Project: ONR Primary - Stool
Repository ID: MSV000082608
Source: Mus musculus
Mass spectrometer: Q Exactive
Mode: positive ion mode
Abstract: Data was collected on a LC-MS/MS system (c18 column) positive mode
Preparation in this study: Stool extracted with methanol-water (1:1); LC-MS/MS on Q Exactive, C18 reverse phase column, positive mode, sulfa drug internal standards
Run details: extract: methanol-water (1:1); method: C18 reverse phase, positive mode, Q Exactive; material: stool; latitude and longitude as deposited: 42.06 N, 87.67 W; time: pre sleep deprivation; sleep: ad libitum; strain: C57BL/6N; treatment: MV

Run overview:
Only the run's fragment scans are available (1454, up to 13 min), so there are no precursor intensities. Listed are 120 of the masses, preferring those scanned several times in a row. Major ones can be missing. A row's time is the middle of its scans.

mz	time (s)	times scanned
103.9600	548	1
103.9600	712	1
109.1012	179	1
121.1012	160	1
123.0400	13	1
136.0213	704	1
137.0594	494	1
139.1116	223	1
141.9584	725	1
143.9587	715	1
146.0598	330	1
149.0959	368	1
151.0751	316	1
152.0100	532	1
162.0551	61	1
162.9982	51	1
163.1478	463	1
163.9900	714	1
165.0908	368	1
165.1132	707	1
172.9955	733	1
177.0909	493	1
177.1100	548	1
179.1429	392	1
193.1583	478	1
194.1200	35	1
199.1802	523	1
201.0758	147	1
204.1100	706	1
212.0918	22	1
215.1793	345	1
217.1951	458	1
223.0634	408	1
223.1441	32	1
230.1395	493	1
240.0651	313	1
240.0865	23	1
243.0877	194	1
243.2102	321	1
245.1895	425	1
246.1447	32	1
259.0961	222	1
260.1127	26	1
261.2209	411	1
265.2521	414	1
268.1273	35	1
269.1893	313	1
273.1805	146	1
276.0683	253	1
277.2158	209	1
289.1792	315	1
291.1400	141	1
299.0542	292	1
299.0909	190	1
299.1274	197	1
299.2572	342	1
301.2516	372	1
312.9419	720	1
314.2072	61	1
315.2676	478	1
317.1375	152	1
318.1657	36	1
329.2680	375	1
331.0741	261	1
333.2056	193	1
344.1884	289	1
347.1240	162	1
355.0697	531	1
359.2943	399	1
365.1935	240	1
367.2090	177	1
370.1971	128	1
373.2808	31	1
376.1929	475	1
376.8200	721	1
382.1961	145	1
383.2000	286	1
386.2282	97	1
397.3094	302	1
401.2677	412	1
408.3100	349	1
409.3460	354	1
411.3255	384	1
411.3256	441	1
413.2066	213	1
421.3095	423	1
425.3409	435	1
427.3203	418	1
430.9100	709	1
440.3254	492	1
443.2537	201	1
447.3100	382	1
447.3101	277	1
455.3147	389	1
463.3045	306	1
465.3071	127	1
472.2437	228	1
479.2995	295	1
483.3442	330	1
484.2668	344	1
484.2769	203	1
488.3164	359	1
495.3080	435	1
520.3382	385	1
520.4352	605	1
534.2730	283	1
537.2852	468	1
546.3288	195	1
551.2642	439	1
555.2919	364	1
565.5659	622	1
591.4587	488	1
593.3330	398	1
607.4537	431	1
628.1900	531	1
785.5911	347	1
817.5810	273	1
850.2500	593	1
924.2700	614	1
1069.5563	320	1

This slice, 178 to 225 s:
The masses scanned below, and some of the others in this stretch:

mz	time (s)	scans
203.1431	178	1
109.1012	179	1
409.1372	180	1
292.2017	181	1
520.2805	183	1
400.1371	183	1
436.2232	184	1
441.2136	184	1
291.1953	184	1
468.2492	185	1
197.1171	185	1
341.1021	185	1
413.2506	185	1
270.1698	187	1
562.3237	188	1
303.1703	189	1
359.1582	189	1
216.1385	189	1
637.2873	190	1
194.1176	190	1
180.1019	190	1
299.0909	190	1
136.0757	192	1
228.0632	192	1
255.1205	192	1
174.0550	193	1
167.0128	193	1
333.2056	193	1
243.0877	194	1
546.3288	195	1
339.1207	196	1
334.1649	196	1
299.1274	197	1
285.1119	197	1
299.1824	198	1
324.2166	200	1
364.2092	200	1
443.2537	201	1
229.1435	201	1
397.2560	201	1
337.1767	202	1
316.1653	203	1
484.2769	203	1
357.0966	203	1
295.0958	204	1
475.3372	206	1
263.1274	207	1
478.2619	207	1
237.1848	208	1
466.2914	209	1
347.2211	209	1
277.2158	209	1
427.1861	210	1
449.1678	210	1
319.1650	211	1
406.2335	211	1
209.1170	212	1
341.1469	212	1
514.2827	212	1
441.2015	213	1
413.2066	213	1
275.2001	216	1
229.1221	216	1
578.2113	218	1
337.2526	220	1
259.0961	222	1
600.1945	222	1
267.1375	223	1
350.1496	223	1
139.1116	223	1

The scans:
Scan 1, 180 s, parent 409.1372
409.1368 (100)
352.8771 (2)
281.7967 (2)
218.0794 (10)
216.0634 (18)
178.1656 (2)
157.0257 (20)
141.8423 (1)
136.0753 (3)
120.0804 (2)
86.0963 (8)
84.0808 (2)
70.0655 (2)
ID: Tentative composition C20H22N2NaO6+. This ion alone may not settle the call. (p = 0.83)

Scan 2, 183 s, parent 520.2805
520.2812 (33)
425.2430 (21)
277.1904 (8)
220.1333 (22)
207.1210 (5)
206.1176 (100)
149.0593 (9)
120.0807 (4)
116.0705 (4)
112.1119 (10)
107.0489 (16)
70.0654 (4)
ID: Tentative composition C30H38N3O5+. This scan alone may not settle the call. (p = 0.82)

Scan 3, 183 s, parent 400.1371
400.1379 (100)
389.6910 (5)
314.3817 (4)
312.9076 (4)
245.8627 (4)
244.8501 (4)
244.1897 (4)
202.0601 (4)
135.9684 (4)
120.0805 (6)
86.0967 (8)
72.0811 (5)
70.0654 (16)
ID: By mass alone: 120.0805 C8H10N+, 86.0967 C5H12N+, 72.0811 C4H10N+, 70.0654 C4H8N+. Often a marker: 120.0805 (phenylalanine immonium), 86.0967 (leucine or isoleucine immonium), 70.0654 (proline immonium); isomers are possible. Tentative formulas, best first: C14H27NO10P+, score 0.14.

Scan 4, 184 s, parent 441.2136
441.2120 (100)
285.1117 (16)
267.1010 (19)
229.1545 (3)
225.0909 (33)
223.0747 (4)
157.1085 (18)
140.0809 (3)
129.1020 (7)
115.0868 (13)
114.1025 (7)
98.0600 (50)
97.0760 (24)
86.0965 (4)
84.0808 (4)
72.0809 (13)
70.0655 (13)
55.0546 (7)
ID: Likely formula C23H28N4O5 ([M+H]+, ion C23H29N4O5+). (p = 0.76).
Structure candidates for C23H28N4O5 [M+H]+, most likely first: N=C(N)NCCCCNC(=O)C1c2cc(CCC(=O)O)ccc2OC1c1ccc(O)cc1 (in silico) 13%; N=C(N)NCCCCNC(=O)C1C(c2ccc(O)cc2)C(C(=O)O)C1c1ccc(O)cc1 (in silico) 3%; none of these 84%

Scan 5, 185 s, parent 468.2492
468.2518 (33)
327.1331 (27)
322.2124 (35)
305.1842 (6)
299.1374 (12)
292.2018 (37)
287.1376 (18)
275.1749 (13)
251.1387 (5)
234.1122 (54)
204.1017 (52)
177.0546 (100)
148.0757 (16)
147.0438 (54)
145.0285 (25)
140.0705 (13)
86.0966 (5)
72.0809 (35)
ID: Likely formula C26H33N3O5 ([M+H]+, ion C26H34N3O5+). (p = 0.99).
Structure candidates for C26H33N3O5 [M+H]+, most likely first: COc1cc(C=CC(=O)NCCCN(CCCCN)C(=O)C=Cc2ccc(O)cc2)ccc1O 22%; COc1cc(C=CC(=O)N(CCCCN)CCCNC(=O)C=Cc2ccc(O)cc2)ccc1O 21%; COc1cc(C=CC(=O)N(CCCN)CCCCNC(=O)C=Cc2ccc(O)cc2)ccc1O 5%; COc1cc(C=CC(=O)NCCCCNCCCNC(=O)C=Cc2ccc(O)cc2)ccc1O 3%; none of these 49%

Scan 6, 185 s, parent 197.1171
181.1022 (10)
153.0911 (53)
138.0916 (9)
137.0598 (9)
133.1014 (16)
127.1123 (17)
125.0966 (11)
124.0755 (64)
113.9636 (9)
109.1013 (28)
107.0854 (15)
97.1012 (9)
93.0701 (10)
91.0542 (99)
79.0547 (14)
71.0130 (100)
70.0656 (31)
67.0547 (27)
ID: Neutral losses: CH2O2 + H2O to 133.1014. By mass alone: 153.0911 C9H13O2+, 124.0755 C7H10NO+, 109.1013 C8H13+, 91.0542 C7H7+, 71.0130 C3H3O2+. Often a marker: 91.0542 (benzyl or tropylium); isomers are possible.

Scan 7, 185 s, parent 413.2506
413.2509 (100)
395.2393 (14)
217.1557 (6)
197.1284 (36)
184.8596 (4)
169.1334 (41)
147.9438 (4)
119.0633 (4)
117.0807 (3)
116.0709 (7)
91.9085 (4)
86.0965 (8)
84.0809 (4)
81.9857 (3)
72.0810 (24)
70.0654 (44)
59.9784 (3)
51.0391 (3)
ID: Neutral losses: H2O to 395.2393. By mass alone: 169.1334 C9H17N2O+, 116.0709 C5H10NO2+, 86.0965 C5H12N+, 72.0810 C4H10N+, 70.0654 C4H8N+. Often a marker: 86.0965 (leucine or isoleucine immonium), 70.0654 (proline immonium); isomers are possible. Tentative formulas, best first: C18H33N6O5+, score 0.70. Top candidate: [M+H]+ of C18H32N6O5.

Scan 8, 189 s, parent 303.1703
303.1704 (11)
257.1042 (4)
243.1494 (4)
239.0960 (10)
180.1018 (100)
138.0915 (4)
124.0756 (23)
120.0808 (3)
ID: Tentative composition C17H23N2O3+. (p = 0.53)

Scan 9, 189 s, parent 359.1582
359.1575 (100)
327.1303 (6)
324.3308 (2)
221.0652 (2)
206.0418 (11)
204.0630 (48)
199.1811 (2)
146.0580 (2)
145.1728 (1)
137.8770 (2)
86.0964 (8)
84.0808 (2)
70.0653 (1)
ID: Tentative composition C17H24N2NaO5+. (p = 0.62)

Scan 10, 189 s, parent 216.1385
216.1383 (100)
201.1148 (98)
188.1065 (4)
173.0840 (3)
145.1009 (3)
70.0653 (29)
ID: Likely formula C14H17NO ([M+H]+, ion C14H18NO+). (p = 0.84).
Structure candidates for C14H17NO [M+H]+, most likely first: 6-methoxy-4a-methyl-1,2,3,4-tetrahydrocarbazole, COc1ccc2c(c1)C1(C)CCCCC1=N2 6%; 7-methoxy-9-methyl-1,2,3,4-tetrahydrocarbazole, COc1ccc2c3c(n(C)c2c1)CCCC3 5%; 8-methoxy-5-methyl-2,3,4,9-tetrahydro-1H-carbazole, COc1ccc(C)c2c3c([nH]c12)CCCC3 5%; COc1cc2c3c(c1)c(C)c(C)n3CCC2 4%; 8-methoxy-9-methyl-1,2,3,4-tetrahydrocarbazole, COc1cccc2c3c(n(C)c12)CCCC3 4%; none of these 76%

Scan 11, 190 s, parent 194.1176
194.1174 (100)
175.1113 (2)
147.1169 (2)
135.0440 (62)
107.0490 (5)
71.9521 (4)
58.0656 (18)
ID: Neutral losses: C3H9N to 135.0440. [M]+ of C11H16NO2; a weak lead is (4-carboxyphenyl)methyl-trimethylazanium, C[N+](C)(C)Cc1ccc(C(=O)O)cc1 or something close to it. (p = 0.52).
Structure candidates for C11H16NO2 [M]+, most likely first: (4-carboxyphenyl)methyl-trimethylazanium, C[N+](C)(C)Cc1ccc(C(=O)O)cc1 49%; (3-carboxyphenyl)methyl-trimethylazanium, C[N+](C)(C)Cc1cccc(C(=O)O)c1 6%; none of these 45%

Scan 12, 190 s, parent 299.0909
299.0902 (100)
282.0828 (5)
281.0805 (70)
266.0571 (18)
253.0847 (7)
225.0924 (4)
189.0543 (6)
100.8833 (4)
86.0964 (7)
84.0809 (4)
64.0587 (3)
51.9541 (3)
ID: Neutral losses: H2O to 281.0805, CH2O2 to 253.0847. By mass alone: 86.0964 C5H12N+, 84.0809 C5H10N+.

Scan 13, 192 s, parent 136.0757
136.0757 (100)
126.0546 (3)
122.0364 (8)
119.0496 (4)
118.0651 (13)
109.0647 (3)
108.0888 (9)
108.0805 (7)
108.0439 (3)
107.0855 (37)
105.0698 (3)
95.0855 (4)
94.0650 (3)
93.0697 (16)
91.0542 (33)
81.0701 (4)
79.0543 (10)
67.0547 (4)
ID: Neutral losses: H2O to 118.0651, CO to 108.0805, HNCO to 93.0697, CH3NO to 91.0542. The ion is C8H10NO+. (p = 1.00)

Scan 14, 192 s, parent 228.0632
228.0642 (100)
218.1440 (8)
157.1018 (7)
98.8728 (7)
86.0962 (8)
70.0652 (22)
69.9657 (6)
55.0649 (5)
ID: By mass alone: 86.0962 C5H12N+, 70.0652 C4H8N+. Often a marker: 86.0962 (leucine or isoleucine immonium), 70.0652 (proline immonium); isomers are possible.

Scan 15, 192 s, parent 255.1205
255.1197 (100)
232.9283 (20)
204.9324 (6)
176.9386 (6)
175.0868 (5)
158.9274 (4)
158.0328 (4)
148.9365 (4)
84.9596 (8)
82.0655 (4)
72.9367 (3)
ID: Likely inorganic or metal-containing ion. This scan alone may not settle the call. (p = 0.76)

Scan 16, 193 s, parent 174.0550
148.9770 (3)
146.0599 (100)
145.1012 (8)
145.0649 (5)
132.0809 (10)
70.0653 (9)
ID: Neutral losses: CO to 146.0599. Tentative composition C10H8NO2+. Possibly formed in the source. (p = 0.87)

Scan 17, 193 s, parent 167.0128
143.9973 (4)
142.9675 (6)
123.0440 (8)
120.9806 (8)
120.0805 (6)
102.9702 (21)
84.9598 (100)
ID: Likely calcium adduct ion: CaC5H7N2O2+. (p = 0.86)

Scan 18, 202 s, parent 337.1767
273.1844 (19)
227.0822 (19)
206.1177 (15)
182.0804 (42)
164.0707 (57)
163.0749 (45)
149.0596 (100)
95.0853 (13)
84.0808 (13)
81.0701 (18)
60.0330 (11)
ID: By mass alone: 95.0853 C7H11+, 84.0808 C5H10N+, 81.0701 C6H9+.

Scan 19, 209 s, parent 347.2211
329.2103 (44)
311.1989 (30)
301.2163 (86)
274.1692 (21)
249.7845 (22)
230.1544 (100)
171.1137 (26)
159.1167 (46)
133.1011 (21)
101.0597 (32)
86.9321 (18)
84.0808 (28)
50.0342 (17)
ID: Neutral losses: H2O to 329.2103, CH2O2 to 301.2163. By mass alone: 159.1167 C12H15+, 133.1011 C10H13+, 101.0597 C5H9O2+, 84.0808 C5H10N+. Often a marker: 84.0808 (lysine or pipecolate immonium); isomers are possible.

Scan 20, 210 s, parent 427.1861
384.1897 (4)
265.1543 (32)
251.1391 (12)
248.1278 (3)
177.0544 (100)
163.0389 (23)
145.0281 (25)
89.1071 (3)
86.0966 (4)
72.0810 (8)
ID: Likely formula C23H26N2O6 ([M+H]+, ion C23H27N2O6+). (p = 1.00). Class: Phenols.
Structure candidates for C23H26N2O6 [M+H]+, most likely first: COc1cc(C=CC(=O)NCCCCNC(=O)C=Cc2ccc(O)c(O)c2)ccc1O (in silico) 20%; none of these 80%

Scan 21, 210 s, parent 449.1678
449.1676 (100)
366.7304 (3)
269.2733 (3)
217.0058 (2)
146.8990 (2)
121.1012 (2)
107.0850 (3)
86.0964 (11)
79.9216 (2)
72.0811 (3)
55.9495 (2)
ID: Elutes with scan 20, and the two masses fit one molecule, C23H26N2O6, as [M+H]+ there and [M+Na]+ here. The ion is then C23H26N2NaO6+.

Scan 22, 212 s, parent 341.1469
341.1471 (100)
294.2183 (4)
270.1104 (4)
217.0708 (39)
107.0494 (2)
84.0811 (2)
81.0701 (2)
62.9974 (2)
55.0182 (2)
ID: Tentative composition C17H22N2NaO4+. (p = 0.73)

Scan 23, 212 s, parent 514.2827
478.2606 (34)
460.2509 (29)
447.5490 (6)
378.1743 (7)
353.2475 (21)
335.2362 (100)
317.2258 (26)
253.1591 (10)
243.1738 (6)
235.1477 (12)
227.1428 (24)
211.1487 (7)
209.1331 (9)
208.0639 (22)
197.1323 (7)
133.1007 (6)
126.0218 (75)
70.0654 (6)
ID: Neutral losses: 2 H2O to 478.2606, 3 H2O to 460.2509. Tentatively 7-oxo-taurodeoxycholate, CC(CCC(=O)NCCS(=O)(=O)O)C1CCC2C3C(=O)CC4CC(O)CCC4(C)C3CC(O)C12C (C26H43NO7S, [M+H]+). (p = 0.52). Class: Steroids and steroid derivatives.
Structure candidates for C26H43NO7S [M+H]+, most likely first: 7-oxo-taurodeoxycholate, CC(CCC(=O)NCCS(=O)(=O)O)C1CCC2C3C(=O)CC4CC(O)CCC4(C)C3CC(O)C12C 52%; none of these 48%

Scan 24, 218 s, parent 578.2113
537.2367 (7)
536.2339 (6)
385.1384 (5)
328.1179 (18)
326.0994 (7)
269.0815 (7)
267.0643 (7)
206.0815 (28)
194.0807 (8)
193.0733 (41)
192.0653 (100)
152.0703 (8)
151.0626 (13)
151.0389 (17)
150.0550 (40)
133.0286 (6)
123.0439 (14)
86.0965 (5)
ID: [M+H]+ of C30H31N3O9; a weak lead is CC(=O)NCCc1ccc2c(c1)OC(c1ccc3c(c1)OC(NC(C)=O)C(c1ccc(O)c(O)c1)O3)C(NC(C)=O)O2 or something close to it. (p = 0.51). Class: Benzodioxanes.
Structure candidates for C30H31N3O9 [M+H]+, most likely first: CC(=O)NCCc1ccc2c(c1)OC(NC(C)=O)C(c1ccc3c(c1)OC(NC(C)=O)C(c1ccc(O)c(O)c1)O3)O2 11%; CC(=O)NCCc1ccc2c(c1)OC(c1ccc3c(c1)OC(NC(C)=O)C(c1ccc(O)c(O)c1)O3)C(NC(C)=O)O2 11%; CC(=O)NCCc1ccc2c(c1)OC(c1ccc3c(c1)OC(c1ccc(O)c(O)c1)C(NC(C)=O)O3)C(NC(C)=O)O2 11%; CC(=O)NCCc1ccc2c(c1)OC(NC(C)=O)C(c1ccc3c(c1)OC(c1ccc(O)c(O)c1)C(NC(C)=O)O3)O2 10%; none of these 57%

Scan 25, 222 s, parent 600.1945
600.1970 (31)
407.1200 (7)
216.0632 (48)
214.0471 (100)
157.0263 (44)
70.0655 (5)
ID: Elutes with scan 24, and the two masses fit one molecule, C30H31N3O9, as [M+H]+ there and [M+Na]+ here. The ion is then C30H31N3NaO9+.
Structure candidates for C30H31N3O9 [M+Na]+, most likely first: CC(=O)NCCc1ccc2c(c1)OC(c1ccc3c(c1)OC(c1ccc(O)c(O)c1)C(NC(C)=O)O3)C(NC(C)=O)O2 10%; CC(=O)NCCc1ccc2c(c1)OC(NC(C)=O)C(c1ccc3c(c1)OC(NC(C)=O)C(c1ccc(O)c(O)c1)O3)O2 7%; CC(=O)NCCc1ccc2c(c1)OC(NC(C)=O)C(c1ccc3c(c1)OC(c1ccc(O)c(O)c1)C(NC(C)=O)O3)O2 5%; CC(=O)NCCc1ccc2c(c1)OC(c1ccc3c(c1)OC(NC(C)=O)C(c1ccc(O)c(O)c1)O3)C(NC(C)=O)O2 4%; none of these 74%

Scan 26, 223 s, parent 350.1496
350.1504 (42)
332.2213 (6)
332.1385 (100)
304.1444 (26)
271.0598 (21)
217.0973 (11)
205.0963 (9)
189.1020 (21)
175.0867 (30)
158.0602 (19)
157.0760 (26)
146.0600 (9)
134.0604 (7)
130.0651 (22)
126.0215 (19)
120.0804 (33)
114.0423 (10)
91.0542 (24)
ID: Likely formula C20H19N3O3 ([M+H]+, ion C20H20N3O3+). (p = 0.95).
Structure candidates for C20H19N3O3 [M+H]+, most likely first: O=C1NC(Cc2ccccc2)C(=O)N2C1CC1(O)c3ccccc3NC21 50%; O=C1NC(Cc2cn(O)c3ccccc23)C(=O)NC1Cc1ccccc1 6%; none of these 44%

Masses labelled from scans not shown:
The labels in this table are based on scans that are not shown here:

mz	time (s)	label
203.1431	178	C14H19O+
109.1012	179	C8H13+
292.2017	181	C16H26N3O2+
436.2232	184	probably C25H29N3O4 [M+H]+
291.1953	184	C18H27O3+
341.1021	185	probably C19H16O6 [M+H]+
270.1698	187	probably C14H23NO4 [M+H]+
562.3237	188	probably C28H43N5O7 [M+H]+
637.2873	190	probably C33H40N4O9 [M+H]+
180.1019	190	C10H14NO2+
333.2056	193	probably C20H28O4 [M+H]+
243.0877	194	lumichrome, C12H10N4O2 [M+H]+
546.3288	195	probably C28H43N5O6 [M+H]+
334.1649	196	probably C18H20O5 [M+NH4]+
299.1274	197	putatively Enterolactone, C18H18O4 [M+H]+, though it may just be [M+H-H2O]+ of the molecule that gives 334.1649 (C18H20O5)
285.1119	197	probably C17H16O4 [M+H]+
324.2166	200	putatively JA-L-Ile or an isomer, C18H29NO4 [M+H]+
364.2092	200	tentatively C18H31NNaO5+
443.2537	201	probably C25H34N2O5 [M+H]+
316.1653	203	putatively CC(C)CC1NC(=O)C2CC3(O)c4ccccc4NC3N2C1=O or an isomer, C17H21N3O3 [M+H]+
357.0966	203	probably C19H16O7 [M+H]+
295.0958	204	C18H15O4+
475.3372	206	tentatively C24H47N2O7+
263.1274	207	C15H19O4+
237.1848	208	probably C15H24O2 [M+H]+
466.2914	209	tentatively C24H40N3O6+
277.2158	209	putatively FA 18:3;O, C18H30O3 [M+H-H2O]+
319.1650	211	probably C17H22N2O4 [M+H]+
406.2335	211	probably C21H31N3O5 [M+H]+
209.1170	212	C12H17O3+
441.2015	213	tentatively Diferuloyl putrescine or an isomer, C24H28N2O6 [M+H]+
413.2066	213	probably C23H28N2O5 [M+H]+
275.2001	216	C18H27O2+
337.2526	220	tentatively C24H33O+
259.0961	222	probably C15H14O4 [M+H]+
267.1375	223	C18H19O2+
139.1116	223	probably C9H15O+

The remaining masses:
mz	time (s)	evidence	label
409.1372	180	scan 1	tentatively C20H22N2NaO6+
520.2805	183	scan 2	tentatively C30H38N3O5+
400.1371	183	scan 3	unassigned
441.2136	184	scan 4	probably C23H28N4O5 [M+H]+
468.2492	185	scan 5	probably C26H33N3O5 [M+H]+
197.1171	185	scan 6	unassigned
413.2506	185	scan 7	unassigned
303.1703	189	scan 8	tentatively C17H23N2O3+
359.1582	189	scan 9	tentatively C17H24N2NaO5+
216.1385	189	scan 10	probably C14H17NO [M+H]+
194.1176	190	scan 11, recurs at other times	tentatively (4-carboxyphenyl)methyl-trimethylazanium or an isomer, C11H16NO2 [M]+, usually a lab contaminant (perhaps background, or a peak's tail)
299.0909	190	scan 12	unassigned
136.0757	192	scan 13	C8H10NO+
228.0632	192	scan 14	unassigned
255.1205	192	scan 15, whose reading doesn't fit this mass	unassigned
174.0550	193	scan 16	tentatively C10H8NO2+
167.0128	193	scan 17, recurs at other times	probably a calcium adduct ion (perhaps background, or a peak's tail)
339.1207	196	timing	probably [M+Na]+ of the molecule that gives 334.1649 (C18H20O5)
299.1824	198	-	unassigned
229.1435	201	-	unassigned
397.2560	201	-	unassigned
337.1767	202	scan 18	unassigned
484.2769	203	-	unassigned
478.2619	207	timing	probably [M+H-2H2O]+ of the molecule that gives 514.2827 (tentatively 7-oxo-taurodeoxycholate)
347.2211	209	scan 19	unassigned
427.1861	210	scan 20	probably C23H26N2O6 [M+H]+
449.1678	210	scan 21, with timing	probably [M+Na]+ of the molecule that gives 427.1861 (C23H26N2O6)
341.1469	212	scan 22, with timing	probably [M+Na]+ of the molecule that gives 319.1650 (C17H22N2O4)
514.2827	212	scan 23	tentatively 7-oxo-taurodeoxycholate, C26H43NO7S [M+H]+
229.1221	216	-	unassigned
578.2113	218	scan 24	tentatively CC(=O)NCCc1ccc2c(c1)OC(c1ccc3c(c1)OC(NC(C)=O)C(c1ccc(O)c(O)c1)O3)C(NC(C)=O)O2 or an isomer, C30H31N3O9 [M+H]+
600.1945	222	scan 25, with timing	probably [M+Na]+ of the molecule that gives 578.2113 (C30H31N3O9)
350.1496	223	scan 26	probably C20H19N3O3 [M+H]+

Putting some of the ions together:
- At 196 s, 2 masses probably come from one molecule, C18H20O5: 334.1649 [M+NH4]+ and 339.1207 [M+Na]+.
- At 210 s, 2 masses probably come from one molecule, C23H26N2O6: 427.1861 [M+H]+ and 449.1678 [M+Na]+.
- At 211 s, 2 masses probably come from one molecule, C17H22N2O4: 319.1650 [M+H]+ and 341.1469 [M+Na]+.
- At 212 s, 2 masses probably come from one molecule, tentatively 7-oxo-taurodeoxycholate (C26H43NO7S): 514.2827 [M+H]+ and 478.2619 [M+H-2H2O]+.
- At 218 s, 2 masses probably come from one molecule, tentatively CC(=O)NCCc1ccc2c(c1)OC(c1ccc3c(c1)OC(NC(C)=O)C(c1ccc(O)c(O)c1)O3)C(NC(C)=O)O2 or an isomer (C30H31N3O9): 578.2113 [M+H]+ and 600.1945 [M+Na]+.